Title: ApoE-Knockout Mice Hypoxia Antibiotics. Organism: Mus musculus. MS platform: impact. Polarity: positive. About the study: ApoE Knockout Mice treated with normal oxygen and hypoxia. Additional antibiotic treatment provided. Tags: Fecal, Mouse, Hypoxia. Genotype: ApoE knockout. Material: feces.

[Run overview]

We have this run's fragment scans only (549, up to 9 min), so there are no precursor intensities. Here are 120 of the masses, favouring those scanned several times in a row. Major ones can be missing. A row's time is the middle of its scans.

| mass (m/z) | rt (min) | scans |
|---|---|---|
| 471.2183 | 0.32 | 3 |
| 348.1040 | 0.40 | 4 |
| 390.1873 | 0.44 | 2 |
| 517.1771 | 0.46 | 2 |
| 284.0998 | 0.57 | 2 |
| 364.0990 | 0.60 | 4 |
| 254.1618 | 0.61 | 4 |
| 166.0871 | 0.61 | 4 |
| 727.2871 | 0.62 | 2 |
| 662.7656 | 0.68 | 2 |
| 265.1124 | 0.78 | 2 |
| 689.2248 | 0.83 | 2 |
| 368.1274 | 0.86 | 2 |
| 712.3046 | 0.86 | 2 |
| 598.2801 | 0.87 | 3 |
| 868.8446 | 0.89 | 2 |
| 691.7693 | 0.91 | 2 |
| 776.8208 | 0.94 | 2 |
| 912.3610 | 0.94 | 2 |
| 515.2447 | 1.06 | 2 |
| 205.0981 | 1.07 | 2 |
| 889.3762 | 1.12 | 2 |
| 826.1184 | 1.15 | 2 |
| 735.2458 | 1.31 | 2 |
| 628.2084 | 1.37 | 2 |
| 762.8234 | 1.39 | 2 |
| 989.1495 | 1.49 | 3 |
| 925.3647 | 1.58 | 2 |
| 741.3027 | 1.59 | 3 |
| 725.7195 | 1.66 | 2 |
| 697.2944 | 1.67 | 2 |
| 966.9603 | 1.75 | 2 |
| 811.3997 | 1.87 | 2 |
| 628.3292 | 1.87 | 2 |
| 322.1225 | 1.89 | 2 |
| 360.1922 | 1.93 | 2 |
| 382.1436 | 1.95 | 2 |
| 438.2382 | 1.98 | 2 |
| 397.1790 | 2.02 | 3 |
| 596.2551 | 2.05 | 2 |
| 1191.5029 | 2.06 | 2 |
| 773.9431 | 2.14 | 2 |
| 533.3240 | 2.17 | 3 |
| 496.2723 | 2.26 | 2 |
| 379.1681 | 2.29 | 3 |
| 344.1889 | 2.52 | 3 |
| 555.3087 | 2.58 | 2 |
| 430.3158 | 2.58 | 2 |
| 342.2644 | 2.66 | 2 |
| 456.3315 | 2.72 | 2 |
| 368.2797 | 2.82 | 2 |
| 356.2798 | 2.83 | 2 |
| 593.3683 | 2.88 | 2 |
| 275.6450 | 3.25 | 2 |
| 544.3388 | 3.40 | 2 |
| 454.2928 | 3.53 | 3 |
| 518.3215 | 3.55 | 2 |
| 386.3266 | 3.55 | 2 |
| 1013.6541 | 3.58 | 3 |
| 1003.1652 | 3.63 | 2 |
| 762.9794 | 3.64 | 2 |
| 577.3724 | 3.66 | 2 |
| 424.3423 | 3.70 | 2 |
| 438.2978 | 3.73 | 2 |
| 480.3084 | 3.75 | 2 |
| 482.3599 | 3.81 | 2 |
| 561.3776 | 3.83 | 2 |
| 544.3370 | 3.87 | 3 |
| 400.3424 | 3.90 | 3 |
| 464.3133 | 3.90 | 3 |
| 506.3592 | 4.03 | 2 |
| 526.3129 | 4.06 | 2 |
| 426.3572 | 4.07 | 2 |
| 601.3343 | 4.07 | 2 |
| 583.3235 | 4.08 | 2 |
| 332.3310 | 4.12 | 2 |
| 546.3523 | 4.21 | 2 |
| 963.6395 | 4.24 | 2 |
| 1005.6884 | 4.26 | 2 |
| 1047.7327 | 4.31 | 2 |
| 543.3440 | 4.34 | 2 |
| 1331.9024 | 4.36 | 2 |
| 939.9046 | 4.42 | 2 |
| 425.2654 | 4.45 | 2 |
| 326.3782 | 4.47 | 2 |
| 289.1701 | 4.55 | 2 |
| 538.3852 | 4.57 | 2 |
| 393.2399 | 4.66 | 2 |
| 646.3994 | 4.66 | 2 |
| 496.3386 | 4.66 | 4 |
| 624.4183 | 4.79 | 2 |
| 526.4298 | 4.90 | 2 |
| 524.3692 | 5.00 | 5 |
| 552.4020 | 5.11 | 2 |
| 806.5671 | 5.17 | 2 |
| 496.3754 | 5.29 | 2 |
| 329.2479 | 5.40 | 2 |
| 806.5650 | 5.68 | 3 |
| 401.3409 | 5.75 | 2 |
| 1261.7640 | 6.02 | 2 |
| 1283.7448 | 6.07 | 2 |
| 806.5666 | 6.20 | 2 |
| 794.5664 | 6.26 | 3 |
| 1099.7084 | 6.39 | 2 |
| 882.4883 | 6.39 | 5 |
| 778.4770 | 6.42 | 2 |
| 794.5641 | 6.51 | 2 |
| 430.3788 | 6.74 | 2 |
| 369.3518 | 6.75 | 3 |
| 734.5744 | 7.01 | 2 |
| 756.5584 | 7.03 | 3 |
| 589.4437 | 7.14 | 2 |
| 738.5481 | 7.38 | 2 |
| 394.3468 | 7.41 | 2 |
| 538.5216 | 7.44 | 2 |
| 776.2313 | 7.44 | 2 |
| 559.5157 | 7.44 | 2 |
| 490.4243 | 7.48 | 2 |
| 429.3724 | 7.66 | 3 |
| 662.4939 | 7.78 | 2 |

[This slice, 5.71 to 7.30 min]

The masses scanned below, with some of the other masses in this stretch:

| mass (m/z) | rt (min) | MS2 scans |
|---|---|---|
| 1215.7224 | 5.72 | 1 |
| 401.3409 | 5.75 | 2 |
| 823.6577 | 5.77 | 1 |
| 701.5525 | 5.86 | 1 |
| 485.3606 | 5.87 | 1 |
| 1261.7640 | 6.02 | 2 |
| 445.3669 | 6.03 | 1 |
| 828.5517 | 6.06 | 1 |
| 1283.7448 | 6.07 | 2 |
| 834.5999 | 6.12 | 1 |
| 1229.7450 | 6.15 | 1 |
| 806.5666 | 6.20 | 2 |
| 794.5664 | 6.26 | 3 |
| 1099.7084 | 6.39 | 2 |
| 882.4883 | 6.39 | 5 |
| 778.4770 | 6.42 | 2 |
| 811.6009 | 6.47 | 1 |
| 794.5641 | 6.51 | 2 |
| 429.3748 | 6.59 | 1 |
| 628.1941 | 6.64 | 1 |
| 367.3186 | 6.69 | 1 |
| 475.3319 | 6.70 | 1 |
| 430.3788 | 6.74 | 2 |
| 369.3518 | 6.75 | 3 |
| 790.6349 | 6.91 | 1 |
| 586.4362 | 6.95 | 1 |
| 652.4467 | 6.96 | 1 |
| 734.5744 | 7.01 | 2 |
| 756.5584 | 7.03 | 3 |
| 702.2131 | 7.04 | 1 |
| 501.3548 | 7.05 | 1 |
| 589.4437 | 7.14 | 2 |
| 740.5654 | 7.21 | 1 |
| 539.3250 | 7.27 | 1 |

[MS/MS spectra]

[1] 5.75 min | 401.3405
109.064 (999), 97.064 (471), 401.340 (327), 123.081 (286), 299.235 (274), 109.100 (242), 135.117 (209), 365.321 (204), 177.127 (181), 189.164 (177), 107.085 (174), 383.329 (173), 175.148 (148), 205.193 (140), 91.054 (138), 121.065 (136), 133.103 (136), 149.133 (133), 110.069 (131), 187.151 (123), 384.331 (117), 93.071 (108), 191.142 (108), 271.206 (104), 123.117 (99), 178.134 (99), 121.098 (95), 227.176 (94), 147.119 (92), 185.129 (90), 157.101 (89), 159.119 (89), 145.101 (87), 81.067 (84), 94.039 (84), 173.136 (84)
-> Losses from the precursor: H2O to 383.329, 2 H2O to 365.321. Assigned product ions: 299.235 C21H31O+, 123.081 C8H11O+, 109.064 C7H9O+, 97.064 C6H9O+. C27H45O2+; most likely C27H44O2 as [M+H]+. No structure assigned.
Ranked candidates for C27H44O2 [M+H]+: CC(C)CC(O)CC(C)C1CCC2C3CCC4=CC(=O)CCC4(C)C3CCC12C (35%); CC(C)CCCC(C)C1(O)CCC2C3CCC4=CC(=O)CCC4(C)C3CCC21C (7%); 3-oxocholest-4-en-26-ol, CC(CO)CCCC(C)C1CCC2C3CCC4=CC(=O)CCC4(C)C3CCC12C (5%); something else (53%)

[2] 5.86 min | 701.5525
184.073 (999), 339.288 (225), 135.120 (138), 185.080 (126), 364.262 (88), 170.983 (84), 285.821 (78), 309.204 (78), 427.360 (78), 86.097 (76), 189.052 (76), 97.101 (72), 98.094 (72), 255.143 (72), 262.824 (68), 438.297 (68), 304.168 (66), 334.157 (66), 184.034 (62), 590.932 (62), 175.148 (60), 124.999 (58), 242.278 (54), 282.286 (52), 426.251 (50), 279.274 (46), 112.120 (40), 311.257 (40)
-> Low-mass fragments fit 97.101 C7H13+, 86.097 C5H12N+.

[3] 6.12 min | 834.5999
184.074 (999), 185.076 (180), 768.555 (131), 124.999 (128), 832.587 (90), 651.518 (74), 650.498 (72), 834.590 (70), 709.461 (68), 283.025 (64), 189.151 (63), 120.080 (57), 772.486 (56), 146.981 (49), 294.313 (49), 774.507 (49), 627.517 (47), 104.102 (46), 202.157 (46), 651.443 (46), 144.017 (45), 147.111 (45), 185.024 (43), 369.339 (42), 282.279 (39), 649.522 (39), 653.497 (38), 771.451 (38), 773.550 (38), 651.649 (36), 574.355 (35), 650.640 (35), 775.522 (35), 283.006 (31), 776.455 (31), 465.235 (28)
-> C48H85NO8P+; most likely C48H84NO8P as [M+H]+. No structure assigned.

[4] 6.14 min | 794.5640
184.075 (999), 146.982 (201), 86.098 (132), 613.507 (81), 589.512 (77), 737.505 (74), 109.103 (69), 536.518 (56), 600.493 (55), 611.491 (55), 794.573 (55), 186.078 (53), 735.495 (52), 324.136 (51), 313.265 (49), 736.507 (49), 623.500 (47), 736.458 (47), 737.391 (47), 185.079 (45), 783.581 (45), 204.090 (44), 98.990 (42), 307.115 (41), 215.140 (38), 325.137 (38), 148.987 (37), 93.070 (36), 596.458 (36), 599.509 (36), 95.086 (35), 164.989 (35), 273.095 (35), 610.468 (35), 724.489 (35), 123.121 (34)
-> Tentative composition C45H81NO8P+.

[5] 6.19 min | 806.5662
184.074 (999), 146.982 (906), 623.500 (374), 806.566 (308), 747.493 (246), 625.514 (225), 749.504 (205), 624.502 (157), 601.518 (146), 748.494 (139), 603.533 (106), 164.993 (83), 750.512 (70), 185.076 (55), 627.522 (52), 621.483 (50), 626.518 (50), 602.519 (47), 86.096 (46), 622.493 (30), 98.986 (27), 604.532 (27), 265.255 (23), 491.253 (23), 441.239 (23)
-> Losses from the precursor: C3H9N to 747.493. Tentative composition C44H82NNaO8P+.

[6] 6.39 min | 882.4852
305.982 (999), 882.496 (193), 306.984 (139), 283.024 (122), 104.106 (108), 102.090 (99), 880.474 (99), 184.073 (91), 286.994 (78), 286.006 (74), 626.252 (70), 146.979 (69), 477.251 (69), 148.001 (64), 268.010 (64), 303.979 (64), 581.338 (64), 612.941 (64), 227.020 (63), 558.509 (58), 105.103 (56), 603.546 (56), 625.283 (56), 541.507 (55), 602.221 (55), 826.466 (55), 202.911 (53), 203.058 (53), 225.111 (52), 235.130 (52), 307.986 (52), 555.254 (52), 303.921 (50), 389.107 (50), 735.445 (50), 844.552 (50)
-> Low-mass fragments fit 105.103 C4H13N2O+, 104.106 C5H14NO+.

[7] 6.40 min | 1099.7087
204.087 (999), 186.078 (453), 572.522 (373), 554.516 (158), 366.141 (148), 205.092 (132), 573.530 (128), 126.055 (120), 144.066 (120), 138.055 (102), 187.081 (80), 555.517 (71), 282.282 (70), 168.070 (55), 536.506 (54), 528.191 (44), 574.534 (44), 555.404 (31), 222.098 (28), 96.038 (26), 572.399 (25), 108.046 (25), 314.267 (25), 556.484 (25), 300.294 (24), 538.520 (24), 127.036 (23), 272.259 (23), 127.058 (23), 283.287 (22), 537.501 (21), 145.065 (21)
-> C54H103N2O20+; most likely C54H102N2O20 as [M+H]+. No structure assigned.

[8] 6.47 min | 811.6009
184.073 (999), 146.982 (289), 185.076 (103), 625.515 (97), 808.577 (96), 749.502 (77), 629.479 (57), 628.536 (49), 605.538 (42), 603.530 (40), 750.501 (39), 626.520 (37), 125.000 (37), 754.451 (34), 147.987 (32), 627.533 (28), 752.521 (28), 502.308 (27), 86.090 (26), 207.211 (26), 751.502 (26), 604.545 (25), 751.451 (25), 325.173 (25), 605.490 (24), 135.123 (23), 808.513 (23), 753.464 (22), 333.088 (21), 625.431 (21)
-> Tentative composition C45H84N2O8P+. This scan alone may not settle the call.

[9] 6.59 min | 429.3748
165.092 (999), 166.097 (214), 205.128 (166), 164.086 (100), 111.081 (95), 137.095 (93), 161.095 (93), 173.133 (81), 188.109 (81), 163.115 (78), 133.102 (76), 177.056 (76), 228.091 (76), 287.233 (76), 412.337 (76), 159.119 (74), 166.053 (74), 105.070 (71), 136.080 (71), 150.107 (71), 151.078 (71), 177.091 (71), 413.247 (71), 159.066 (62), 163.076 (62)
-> Tentative composition C29H49O2+.

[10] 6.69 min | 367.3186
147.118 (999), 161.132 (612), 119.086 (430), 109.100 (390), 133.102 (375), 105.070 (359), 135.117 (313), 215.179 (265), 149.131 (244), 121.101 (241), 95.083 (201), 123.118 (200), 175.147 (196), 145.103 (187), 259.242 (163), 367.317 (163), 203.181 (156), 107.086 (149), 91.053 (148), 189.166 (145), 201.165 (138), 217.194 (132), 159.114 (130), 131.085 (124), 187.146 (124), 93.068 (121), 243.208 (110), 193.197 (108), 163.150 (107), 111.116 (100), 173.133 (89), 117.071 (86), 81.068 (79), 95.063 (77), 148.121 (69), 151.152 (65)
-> Tentative composition C23H43O3+. This spectrum alone may not be enough to confirm it.

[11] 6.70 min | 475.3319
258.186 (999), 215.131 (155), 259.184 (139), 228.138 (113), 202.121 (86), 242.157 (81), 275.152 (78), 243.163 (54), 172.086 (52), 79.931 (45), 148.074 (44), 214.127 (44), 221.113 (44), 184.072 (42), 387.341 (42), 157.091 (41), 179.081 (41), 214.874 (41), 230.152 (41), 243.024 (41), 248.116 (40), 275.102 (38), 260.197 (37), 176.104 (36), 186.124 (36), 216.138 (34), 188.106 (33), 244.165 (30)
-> Tentative composition C31H43N2O2+. This scan alone may not settle the call.

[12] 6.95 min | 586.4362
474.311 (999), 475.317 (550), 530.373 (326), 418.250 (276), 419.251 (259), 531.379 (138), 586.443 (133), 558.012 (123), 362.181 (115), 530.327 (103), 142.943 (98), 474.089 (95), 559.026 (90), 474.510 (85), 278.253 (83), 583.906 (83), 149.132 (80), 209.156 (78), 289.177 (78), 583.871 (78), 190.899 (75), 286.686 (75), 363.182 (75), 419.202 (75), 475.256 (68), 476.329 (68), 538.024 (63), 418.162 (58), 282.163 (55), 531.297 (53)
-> Losses from the precursor: C4H8 to 530.373. C36H61NO3P+; most likely C36H60NO3P as [M+H]+. No structure assigned. Likely class: Benzene and substituted derivatives. This scan alone may not settle the call.
Ranked candidates for C36H60NO3P [M+H]+: CCCCN(CCCC)P(=O)(Oc1ccc(C(C)(C)C)cc1C(C)(C)C)Oc1ccc(C(C)(C)C)cc1C(C)(C)C (in silico) (9%); CC(C)(C)c1cc(C(C)(C)C)c(OP(N)(=O)Oc2c(C(C)(C)C)cc(C(C)(C)C)cc2C(C)(C)C)c(C(C)(C)C)c1 (in silico) (3%); something else (88%)

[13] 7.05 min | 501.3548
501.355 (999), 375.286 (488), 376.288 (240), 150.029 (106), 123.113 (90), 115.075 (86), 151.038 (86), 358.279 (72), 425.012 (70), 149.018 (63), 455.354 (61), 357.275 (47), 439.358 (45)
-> Tentative composition C29H50NaO5+. Another ion of the same compound would help confirm this.

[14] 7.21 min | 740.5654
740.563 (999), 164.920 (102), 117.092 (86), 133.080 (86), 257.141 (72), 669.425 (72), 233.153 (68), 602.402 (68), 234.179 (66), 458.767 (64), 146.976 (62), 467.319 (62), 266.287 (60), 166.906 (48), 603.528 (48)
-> Composition C40H79NNaO9+; not identified further. Another ion of the same compound would help confirm this.

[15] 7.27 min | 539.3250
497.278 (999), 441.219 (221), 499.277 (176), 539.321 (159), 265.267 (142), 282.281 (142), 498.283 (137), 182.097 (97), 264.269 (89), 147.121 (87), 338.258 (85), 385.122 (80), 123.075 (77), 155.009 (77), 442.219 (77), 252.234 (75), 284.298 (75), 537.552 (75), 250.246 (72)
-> Losses from the precursor: C3H6 to 497.278. Tentative composition C31H49NaO4P+. Another ion of the same compound would help confirm this.

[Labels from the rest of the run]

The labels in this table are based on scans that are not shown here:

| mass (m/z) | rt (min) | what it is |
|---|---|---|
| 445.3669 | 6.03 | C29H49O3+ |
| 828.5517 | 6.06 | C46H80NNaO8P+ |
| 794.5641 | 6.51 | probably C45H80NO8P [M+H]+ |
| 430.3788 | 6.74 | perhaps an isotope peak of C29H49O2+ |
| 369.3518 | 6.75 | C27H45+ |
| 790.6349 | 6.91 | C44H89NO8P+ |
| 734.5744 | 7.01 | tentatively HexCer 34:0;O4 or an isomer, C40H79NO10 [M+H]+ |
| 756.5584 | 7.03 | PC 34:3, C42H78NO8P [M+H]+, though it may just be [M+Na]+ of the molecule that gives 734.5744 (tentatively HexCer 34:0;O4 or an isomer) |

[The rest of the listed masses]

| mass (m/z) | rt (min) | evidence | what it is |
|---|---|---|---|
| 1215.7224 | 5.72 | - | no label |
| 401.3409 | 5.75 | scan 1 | probably C27H44O2 [M+H]+ |
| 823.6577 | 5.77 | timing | probably [2M+Na]+ of the molecule that gives 401.3409 (C27H44O2) |
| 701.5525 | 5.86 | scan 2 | no label |
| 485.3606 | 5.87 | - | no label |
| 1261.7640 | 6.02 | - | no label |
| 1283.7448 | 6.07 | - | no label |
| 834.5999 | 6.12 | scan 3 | probably C48H84NO8P [M+H]+ |
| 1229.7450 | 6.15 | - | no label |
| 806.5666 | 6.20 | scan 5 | tentatively C44H82NNaO8P+ |
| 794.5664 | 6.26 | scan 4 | tentatively C45H81NO8P+ |
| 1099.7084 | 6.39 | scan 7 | probably C54H102N2O20 [M+H]+ |
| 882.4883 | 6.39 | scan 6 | no label |
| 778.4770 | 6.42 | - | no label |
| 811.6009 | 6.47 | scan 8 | tentatively C45H84N2O8P+ |
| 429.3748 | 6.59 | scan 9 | tentatively C29H49O2+ |
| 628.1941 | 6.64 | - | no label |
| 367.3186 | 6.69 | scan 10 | tentatively C23H43O3+ |
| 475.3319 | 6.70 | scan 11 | tentatively C31H43N2O2+ |
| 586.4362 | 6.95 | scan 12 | probably C36H60NO3P [M+H]+ |
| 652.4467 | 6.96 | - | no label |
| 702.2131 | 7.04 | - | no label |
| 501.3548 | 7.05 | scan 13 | tentatively C29H50NaO5+ |
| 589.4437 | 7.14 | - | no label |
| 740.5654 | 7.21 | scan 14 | probably C40H79NNaO9+ |
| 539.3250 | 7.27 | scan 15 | tentatively C31H49NaO4P+ |

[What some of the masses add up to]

- At 5.75 min, 2 masses probably come from one molecule, C27H44O2: 401.3409 [M+H]+ and 823.6577 [2M+Na]+.